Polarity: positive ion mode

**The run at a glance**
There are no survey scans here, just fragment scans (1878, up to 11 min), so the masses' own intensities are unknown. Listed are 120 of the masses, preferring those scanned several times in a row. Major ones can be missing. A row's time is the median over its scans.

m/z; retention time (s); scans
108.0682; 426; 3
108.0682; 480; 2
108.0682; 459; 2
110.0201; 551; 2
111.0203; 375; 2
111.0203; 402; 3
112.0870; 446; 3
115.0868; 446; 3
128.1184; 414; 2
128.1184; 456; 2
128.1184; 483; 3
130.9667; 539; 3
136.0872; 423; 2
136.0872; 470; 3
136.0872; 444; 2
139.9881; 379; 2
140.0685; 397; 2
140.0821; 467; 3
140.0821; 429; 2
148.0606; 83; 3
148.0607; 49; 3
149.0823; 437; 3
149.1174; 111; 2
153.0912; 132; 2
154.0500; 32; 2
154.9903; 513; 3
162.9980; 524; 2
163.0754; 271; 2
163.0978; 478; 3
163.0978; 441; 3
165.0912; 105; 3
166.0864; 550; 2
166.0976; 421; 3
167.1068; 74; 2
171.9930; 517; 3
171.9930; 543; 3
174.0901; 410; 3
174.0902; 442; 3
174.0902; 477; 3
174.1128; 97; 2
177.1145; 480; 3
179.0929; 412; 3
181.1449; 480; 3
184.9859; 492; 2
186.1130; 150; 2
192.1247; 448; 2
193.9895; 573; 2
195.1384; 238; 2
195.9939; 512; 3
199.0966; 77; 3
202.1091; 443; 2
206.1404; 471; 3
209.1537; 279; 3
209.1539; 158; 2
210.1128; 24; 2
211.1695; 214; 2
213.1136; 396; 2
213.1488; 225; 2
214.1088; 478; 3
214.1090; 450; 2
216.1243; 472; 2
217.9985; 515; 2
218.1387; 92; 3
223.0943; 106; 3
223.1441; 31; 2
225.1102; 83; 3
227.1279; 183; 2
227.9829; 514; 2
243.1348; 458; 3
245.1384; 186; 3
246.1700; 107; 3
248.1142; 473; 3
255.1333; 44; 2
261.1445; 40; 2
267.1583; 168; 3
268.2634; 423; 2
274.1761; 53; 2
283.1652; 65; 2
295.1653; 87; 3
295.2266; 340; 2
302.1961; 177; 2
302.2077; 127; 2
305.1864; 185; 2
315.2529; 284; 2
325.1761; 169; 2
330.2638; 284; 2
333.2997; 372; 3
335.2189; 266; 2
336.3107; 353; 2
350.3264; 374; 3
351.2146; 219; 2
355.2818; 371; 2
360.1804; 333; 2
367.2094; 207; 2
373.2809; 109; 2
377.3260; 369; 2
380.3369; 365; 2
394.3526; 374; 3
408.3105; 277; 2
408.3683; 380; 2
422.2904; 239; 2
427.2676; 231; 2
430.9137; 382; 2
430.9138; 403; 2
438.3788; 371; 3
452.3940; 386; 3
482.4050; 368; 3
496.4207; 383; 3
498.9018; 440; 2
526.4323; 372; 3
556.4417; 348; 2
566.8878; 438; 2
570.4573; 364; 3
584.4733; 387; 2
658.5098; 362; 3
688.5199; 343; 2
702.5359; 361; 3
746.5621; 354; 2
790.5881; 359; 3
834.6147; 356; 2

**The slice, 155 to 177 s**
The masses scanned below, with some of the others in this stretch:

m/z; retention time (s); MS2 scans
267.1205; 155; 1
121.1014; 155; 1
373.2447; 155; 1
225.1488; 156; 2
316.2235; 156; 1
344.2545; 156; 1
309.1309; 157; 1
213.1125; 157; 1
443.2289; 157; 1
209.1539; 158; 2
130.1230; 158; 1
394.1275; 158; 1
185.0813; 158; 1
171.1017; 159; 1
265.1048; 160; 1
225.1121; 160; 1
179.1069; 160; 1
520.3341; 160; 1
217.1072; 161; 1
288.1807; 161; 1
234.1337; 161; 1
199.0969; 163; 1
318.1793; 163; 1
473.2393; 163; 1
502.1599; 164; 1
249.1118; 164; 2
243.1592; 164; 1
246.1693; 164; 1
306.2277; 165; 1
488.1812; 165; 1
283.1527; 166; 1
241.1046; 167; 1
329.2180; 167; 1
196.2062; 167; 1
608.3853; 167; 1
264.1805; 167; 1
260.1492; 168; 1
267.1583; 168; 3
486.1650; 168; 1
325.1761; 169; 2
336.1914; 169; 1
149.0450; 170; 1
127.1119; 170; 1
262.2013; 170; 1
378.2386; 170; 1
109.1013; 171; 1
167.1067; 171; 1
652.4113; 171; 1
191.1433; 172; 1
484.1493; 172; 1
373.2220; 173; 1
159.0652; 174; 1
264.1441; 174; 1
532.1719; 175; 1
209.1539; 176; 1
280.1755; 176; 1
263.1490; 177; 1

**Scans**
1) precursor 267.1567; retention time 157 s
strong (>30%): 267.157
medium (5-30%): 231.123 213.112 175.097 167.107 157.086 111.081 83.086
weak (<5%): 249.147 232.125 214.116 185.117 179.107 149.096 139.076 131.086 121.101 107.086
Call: Ion C13H24NaO4+, likely [M+Na]+ of C13H24O4; structure open.
Peak formulas, by exact mass: 83.086 = C6H11+; 107.086 = C8H11+; 111.081 = C7H11O+; 121.101 = C9H13+; 131.086 = C10H11+; 139.076 = C8H11O2+; 149.096 = C10H13O+; 157.086 = C8H13O3+; 167.107 = C10H15O2+; 175.097 = C8H15O4+; 179.107 = C11H15O2+; 185.117 = C10H17O3+; 249.147 = C13H22NaO3+; 267.157 = C13H24NaO4+ (precursor)

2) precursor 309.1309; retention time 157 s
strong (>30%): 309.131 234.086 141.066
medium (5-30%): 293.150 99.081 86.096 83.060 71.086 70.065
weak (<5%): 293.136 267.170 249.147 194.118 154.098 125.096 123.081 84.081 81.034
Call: Low-mass fragments fit 154.098 C7H12N3O+, 141.066 C6H9N2O2+, 125.096 C8H13O+, 123.081 C8H11O+, 99.081 C6H11O+, 86.096 C5H12N+, 84.081 C5H10N+, 83.060 C4H7N2+, 81.034 C5H5O+, 71.086 C5H11+, 70.065 C4H8N+. Commonly read as 86.096 (leucine or isoleucine immonium), though other structures fit.

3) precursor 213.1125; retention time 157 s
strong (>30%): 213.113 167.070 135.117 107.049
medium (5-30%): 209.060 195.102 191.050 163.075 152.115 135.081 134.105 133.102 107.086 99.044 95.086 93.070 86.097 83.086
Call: Precursor loses H2O to 195.102, C2H6O to 167.070. Low-mass fragments fit 135.117 C10H15+, 135.081 C9H11O+, 133.102 C10H13+, 107.086 C8H11+, 107.049 C7H7O+, 99.044 C5H7O2+, 95.086 C7H11+, 93.070 C7H9+, 83.086 C6H11+.

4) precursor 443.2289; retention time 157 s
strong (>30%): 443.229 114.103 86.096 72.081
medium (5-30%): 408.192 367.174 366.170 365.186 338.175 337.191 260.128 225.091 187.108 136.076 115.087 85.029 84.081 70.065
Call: Ion formula probably C23H31N4O5+.
Peak formulas, by exact mass: 70.065 = C4H8N+; 72.081 = C4H10N+; 84.081 = C5H10N+; 85.029 = C4H5O2+; 86.096 = C5H12N+; 114.103 = C5H12N3+; 115.087 = C5H11N2O+; 136.076 = C8H10NO+; 187.108 = C8H15N2O3+; 225.091 = C15H13O2+; 260.128 = C15H18NO3+; 337.191 = C21H25N2O2+; 338.175 = C21H24NO3+; 365.186 = C22H25N2O3+; 366.170 = C22H24NO4+; 408.192 = C23H26N3O4+; 443.229 = C23H31N4O5+ (precursor)

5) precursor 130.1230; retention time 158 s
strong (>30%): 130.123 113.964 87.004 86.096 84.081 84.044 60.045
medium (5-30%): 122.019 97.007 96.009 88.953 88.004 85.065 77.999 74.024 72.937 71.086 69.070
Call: Ion formula probably C7H16NO+. Much of the strong signal is not assigned to this ion.

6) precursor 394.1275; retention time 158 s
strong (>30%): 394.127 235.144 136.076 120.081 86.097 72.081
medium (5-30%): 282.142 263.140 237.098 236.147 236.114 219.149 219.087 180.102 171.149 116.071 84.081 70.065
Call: Tentative formulas, best first: C14H24N3O8S+, score 0.73. Top candidate: [M+H]+ of C14H23N3O8S. If C14H24N3O8S+: fragment formulas: 237.098 C9H17O7+, 235.144 C13H19N2O2+, 219.149 C13H19N2O+, 219.087 C9H15O6+, 180.102 C10H14NO2+, 171.149 C9H19N2O+, 136.076 C8H10NO+, 120.081 C8H10N+, 116.071 C5H10NO2+, 86.097 C5H12N+, 84.081 C5H10N+, 72.081 C4H10N+, 70.065 C4H8N+.

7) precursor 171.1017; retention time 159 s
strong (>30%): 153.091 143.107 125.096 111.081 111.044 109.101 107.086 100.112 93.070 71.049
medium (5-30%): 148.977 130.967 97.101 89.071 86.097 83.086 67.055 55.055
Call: Precursor loses CO to 143.107, CH2O2 to 125.096, C2H4O2 to 111.081, CH2O2 + H2O to 107.086. Low-mass fragments fit 143.107 C8H15O2+, 125.096 C8H13O+, 111.081 C7H11O+, 111.044 C6H7O2+, 109.101 C8H13+, 107.086 C8H11+, 97.101 C7H13+, 93.070 C7H9+, 83.086 C6H11+, 71.049 C4H7O+, 67.055 C5H7+, 55.055 C4H7+.

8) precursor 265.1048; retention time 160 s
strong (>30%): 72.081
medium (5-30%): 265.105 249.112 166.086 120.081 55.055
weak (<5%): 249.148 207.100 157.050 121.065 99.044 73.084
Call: Ion formula probably C12H18NaO5+. A better scan would help confirm this. Much of the strong signal is not assigned to this ion.

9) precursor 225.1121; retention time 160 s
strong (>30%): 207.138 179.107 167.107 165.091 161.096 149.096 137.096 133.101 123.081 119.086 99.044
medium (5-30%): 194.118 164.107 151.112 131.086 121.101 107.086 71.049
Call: Ion C12H17O4+, likely [M+H]+ of C12H16O4; structure open.
Peak formulas, by exact mass: 71.049 = C4H7O+; 99.044 = C5H7O2+; 107.086 = C8H11+; 119.086 = C9H11+; 121.101 = C9H13+; 123.081 = C8H11O+; 131.086 = C10H11+; 133.101 = C10H13+; 137.096 = C9H13O+; 149.096 = C10H13O+; 151.112 = C10H15O+; 161.096 = C11H13O+; 165.091 = C10H13O2+; 167.107 = C10H15O2+; 179.107 = C11H15O2+

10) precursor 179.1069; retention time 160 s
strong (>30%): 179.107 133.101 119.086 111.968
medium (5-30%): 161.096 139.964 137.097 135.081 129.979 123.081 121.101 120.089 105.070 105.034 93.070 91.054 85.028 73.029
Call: Ion C11H15O2+, likely [M+H]+ of C11H14O2; structure open.
Peak formulas, by exact mass: 73.029 = C3H5O2+; 85.028 = C4H5O2+; 91.054 = C7H7+; 93.070 = C7H9+; 105.034 = C7H5O+; 105.070 = C8H9+; 119.086 = C9H11+; 121.101 = C9H13+; 123.081 = C8H11O+; 133.101 = C10H13+; 135.081 = C9H11O+; 137.097 = C9H13O+; 161.096 = C11H13O+; 179.107 = C11H15O2+ (precursor)

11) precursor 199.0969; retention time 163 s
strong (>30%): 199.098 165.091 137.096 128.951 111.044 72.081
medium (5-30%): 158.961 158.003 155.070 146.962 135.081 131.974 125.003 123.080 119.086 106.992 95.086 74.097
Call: Ion formula probably C10H15O4+.
Peak formulas, by exact mass: 95.086 = C7H11+; 111.044 = C6H7O2+; 119.086 = C9H11+; 123.080 = C8H11O+; 135.081 = C9H11O+; 137.096 = C9H13O+; 155.070 = C8H11O3+; 199.098 = C10H15O4+ (precursor)

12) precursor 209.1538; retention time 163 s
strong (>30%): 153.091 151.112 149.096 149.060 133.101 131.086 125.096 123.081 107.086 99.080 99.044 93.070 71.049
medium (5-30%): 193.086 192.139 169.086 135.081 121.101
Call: Ion C13H21O2+, likely [M+H]+ of C13H20O2; structure open.
Peak formulas, by exact mass: 71.049 = C4H7O+; 93.070 = C7H9+; 99.044 = C5H7O2+; 99.080 = C6H11O+; 107.086 = C8H11+; 121.101 = C9H13+; 123.081 = C8H11O+; 125.096 = C8H13O+; 131.086 = C10H11+; 133.101 = C10H13+; 135.081 = C9H11O+; 149.096 = C10H13O+; 151.112 = C10H15O+; 153.091 = C9H13O2+
Chance of each structure for C13H20O2 [M+H]+: CC(=O)C=CC12OC1(C)CCCC2(C)C 7%; hydroxy-beta-ionone, CC(=O)C=CC1=C(C)CC(O)CC1(C)C 5%; not listed 88%

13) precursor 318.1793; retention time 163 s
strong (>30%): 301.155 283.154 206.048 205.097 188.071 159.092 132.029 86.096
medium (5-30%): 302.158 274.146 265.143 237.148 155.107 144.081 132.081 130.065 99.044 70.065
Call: Low-mass fragments fit 159.092 C10H11N2+, 155.107 C9H15O2+, 132.081 C9H10N+, 99.044 C5H7O2+, 86.096 C5H12N+, 70.065 C4H8N+. Commonly read as 159.092 (tryptophan immonium), 86.096 (leucine or isoleucine immonium), 70.065 (proline immonium), though other structures fit.

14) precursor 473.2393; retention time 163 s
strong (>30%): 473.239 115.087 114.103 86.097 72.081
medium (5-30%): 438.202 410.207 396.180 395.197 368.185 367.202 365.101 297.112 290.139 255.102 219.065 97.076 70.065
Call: Ion C24H33N4O6+, likely [M+H]+ of C24H32N4O6; structure open. A better scan would help confirm this.
Peak formulas, by exact mass: 70.065 = C4H8N+; 72.081 = C4H10N+; 86.097 = C5H12N+; 97.076 = C5H9N2+; 114.103 = C5H12N3+; 115.087 = C5H11N2O+; 219.065 = C12H11O4+; 255.102 = C16H15O3+; 290.139 = C16H20NO4+; 297.112 = C18H17O4+; 367.202 = C22H27N2O3+; 368.185 = C22H26NO4+; 395.197 = C23H27N2O4+; 410.207 = C23H28N3O4+; 438.202 = C24H28N3O5+; 473.239 = C24H33N4O6+ (precursor)

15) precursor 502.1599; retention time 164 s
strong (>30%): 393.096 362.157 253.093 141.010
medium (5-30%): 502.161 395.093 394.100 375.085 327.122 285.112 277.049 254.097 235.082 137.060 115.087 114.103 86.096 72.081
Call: Ion C22H25ClN7O5+, likely [M+H]+ of C22H24ClN7O5; structure open.
Peak formulas, by exact mass: 72.081 = C4H10N+; 86.096 = C5H12N+; 114.103 = C5H12N3+; 115.087 = C5H11N2O+; 137.060 = C8H9O2+; 141.010 = C7H6ClO+; 235.082 = C10H11N4O3+; 253.093 = C10H13N4O4+; 277.049 = C12H10ClN4O2+; 362.157 = C15H20N7O4+; 375.085 = C17H16ClN4O4+; 393.096 = C17H18ClN4O5+; 502.161 = C22H25ClN7O5+ (precursor)
Chance of each structure for C22H24ClN7O5 [M+H]+: O=C(O)CCC(CO)Nc1ncc(C(=O)NCc2ncccn2)c(NCc2ccc(O)c(Cl)c2)n1 (in silico) 22%; not listed 78%

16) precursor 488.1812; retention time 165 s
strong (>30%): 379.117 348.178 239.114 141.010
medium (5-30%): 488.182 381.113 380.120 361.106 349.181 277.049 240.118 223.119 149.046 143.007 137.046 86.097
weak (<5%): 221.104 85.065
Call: Ion C22H27ClN7O4+, likely [M+H]+ of C22H26ClN7O4; structure open. Likely class: Benzene and substituted derivatives.
Peak formulas, by exact mass: 85.065 = C5H9O+; 86.097 = C5H12N+; 137.046 = C5H5N4O+; 141.010 = C7H6ClO+; 149.046 = C6H5N4O+; 221.104 = C10H13N4O2+; 223.119 = C10H15N4O2+; 239.114 = C10H15N4O3+; 277.049 = C12H10ClN4O2+; 348.178 = C15H22N7O3+; 361.106 = C17H18ClN4O3+; 379.117 = C17H20ClN4O4+; 488.182 = C22H27ClN7O4+ (precursor)
Chance of each structure for C22H26ClN7O4 [M+H]+: O=C(NCc1ncccn1)c1cnc(NC(CO)CCCO)nc1NCc1ccc(O)c(Cl)c1 (in silico) 22%; not listed 78%

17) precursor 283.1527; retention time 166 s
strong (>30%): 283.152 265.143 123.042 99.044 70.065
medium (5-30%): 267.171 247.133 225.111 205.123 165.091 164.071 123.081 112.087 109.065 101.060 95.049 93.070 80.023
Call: Precursor loses H2O to 265.143, 2 H2O to 247.133. Low-mass fragments fit 165.091 C10H13O2+, 123.081 C8H11O+, 112.087 C5H10N3+, 109.065 C7H9O+, 101.060 C5H9O2+, 99.044 C5H7O2+, 95.049 C6H7O+, 93.070 C7H9+, 70.065 C4H8N+. Commonly read as 70.065 (proline immonium), though other structures fit.

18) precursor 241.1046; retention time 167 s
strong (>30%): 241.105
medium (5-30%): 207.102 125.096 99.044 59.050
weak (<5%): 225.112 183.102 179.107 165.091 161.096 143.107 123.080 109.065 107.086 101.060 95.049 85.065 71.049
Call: Ion formula probably C10H18NaO5+.
Peak formulas, by exact mass: 59.050 = C3H7O+; 71.049 = C4H7O+; 85.065 = C5H9O+; 95.049 = C6H7O+; 99.044 = C5H7O2+; 101.060 = C5H9O2+; 107.086 = C8H11+; 109.065 = C7H9O+; 123.080 = C8H11O+; 125.096 = C8H13O+; 143.107 = C8H15O2+; 165.091 = C10H13O2+; 183.102 = C10H15O3+; 241.105 = C10H18NaO5+ (precursor)

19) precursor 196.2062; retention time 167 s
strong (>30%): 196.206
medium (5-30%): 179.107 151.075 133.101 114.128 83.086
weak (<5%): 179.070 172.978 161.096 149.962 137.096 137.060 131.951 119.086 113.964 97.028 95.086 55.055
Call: [M+H]+ of C13H25N, probably N,N-Dicyclohexylmethylamine, CN(C1CCCCC1)C1CCCCC1.

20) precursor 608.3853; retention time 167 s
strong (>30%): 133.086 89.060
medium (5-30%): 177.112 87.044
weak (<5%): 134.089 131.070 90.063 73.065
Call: [M+NH4]+ of C26H54O14. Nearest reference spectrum HO-PEG13-OH, OCCOCCOCCOCCOCCOCCOCCOCCOCCOCCOCCOCCOCCO; the fit is partial, so an isomer is as likely.
Peak formulas, by exact mass: 73.065 = C4H9O+; 87.044 = C4H7O2+; 89.060 = C4H9O2+; 133.086 = C6H13O3+; 177.112 = C8H17O4+

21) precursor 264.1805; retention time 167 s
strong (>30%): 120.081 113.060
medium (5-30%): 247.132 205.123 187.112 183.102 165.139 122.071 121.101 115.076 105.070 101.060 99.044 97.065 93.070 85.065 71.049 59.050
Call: Ion formula probably C12H26NO5+. A better scan would help confirm this.
Peak formulas, by exact mass: 59.050 = C3H7O+; 71.049 = C4H7O+; 85.065 = C5H9O+; 93.070 = C7H9+; 97.065 = C6H9O+; 99.044 = C5H7O2+; 101.060 = C5H9O2+; 105.070 = C8H9+; 113.060 = C6H9O2+; 115.076 = C6H11O2+; 121.101 = C9H13+; 183.102 = C10H15O3+

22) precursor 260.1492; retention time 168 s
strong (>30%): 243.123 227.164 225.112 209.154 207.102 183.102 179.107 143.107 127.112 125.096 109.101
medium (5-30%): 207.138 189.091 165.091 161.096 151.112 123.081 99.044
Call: Ion C12H22NO5+, likely [M+NH4]+ of C12H18O5; structure open.
Peak formulas, by exact mass: 99.044 = C5H7O2+; 109.101 = C8H13+; 123.081 = C8H11O+; 125.096 = C8H13O+; 127.112 = C8H15O+; 143.107 = C8H15O2+; 151.112 = C10H15O+; 161.096 = C11H13O+; 165.091 = C10H13O2+; 179.107 = C11H15O2+; 183.102 = C10H15O3+; 189.091 = C12H13O2+; 207.102 = C12H15O3+; 225.112 = C12H17O4+; 243.123 = C12H19O5+

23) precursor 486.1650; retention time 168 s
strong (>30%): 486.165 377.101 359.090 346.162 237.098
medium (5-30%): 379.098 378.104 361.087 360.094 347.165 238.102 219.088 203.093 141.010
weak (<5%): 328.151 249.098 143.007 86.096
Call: No confident match or formula.

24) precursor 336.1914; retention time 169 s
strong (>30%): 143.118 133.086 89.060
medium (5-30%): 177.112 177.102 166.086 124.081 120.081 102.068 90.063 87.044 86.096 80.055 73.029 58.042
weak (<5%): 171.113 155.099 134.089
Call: Tentatively Gly-Leu-Phe, CC(C)CC(NC(=O)CN)C(=O)NC(Cc1ccccc1)C(=O)O or a related isomer (C17H25N3O4, [M+H]+).
Peak formulas, by exact mass: 73.029 = C3H5O2+; 86.096 = C5H12N+; 87.044 = C4H7O2+; 120.081 = C8H10N+; 143.118 = C7H15N2O+; 166.086 = C9H12NO2+; 177.102 = C10H13N2O+
Chance of each structure for C17H25N3O4 [M+H]+: Gly-Leu-Phe, CC(C)CC(NC(=O)CN)C(=O)NC(Cc1ccccc1)C(=O)O 23%; Gly-Ile-Phe, CCC(C)C(NC(=O)CN)C(=O)NC(Cc1ccccc1)C(=O)O 5%; Leu-Gly-Phe, CC(C)CC(N)C(=O)NCC(=O)NC(Cc1ccccc1)C(=O)O 3%; not listed 69%

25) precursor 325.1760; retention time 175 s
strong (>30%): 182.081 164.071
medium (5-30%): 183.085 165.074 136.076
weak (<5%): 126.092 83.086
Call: Ion formula probably C16H25N2O5+. This ion alone may not settle the call.
Peak formulas, by exact mass: 126.092 = C7H12NO+; 136.076 = C8H10NO+; 164.071 = C9H10NO2+; 182.081 = C9H12NO3+

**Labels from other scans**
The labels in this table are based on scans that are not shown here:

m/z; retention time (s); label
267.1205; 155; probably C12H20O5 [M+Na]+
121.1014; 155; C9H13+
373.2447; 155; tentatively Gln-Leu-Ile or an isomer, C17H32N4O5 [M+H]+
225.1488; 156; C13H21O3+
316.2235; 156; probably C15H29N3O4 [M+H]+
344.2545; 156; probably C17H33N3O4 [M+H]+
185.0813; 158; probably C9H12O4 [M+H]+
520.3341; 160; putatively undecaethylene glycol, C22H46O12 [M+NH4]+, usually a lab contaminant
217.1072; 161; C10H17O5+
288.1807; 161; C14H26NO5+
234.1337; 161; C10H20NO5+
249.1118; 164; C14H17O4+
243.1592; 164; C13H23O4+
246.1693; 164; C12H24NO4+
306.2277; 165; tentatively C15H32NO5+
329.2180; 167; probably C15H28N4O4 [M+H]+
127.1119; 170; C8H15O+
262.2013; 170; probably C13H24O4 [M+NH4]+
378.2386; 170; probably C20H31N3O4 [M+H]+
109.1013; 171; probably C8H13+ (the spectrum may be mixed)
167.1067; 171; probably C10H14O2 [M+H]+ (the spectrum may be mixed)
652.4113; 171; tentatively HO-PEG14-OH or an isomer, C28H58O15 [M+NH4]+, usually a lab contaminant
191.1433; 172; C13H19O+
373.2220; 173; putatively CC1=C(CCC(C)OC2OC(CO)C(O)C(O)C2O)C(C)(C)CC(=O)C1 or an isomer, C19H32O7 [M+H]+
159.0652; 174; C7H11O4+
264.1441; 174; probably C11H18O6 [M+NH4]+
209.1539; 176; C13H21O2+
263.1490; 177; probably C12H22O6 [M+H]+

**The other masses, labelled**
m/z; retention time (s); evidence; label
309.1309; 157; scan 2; unknown
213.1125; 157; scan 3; unknown
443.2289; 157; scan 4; tentatively C23H31N4O5+
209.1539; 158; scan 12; probably C13H20O2 [M+H]+
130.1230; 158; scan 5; tentatively C7H16NO+ (the spectrum may be mixed)
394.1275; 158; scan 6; unknown
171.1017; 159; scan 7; unknown
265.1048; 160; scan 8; tentatively C12H18NaO5+ (the spectrum may be mixed)
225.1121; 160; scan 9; probably C12H16O4 [M+H]+
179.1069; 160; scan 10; probably C11H14O2 [M+H]+
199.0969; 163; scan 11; tentatively C10H15O4+
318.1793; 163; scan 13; unknown
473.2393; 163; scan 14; probably C24H32N4O6 [M+H]+
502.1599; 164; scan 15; probably C22H24ClN7O5 [M+H]+
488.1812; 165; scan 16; probably C22H26ClN7O4 [M+H]+
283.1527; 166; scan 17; unknown
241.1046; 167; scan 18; tentatively C10H18NaO5+
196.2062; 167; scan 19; likely N,N-Dicyclohexylmethylamine, C13H25N [M+H]+, usually a lab contaminant
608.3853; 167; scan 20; tentatively HO-PEG13-OH or an isomer, C26H54O14 [M+NH4]+, usually a lab contaminant
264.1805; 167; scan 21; tentatively C12H26NO5+
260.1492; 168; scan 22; probably C12H18O5 [M+NH4]+
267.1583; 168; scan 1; probably C13H24O4 [M+Na]+
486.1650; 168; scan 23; unknown
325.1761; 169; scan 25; tentatively C16H25N2O5+
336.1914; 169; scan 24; tentatively Gly-Leu-Phe or an isomer, C17H25N3O4 [M+H]+
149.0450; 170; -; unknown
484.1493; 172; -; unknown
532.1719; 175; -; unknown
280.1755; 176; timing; probably [M+NH4]+ of the molecule that gives 263.1490 (C12H22O6)

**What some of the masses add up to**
- At 177 s, 2 masses probably come from one molecule, C12H22O6: 263.1490 [M+H]+ and 280.1755 [M+NH4]+.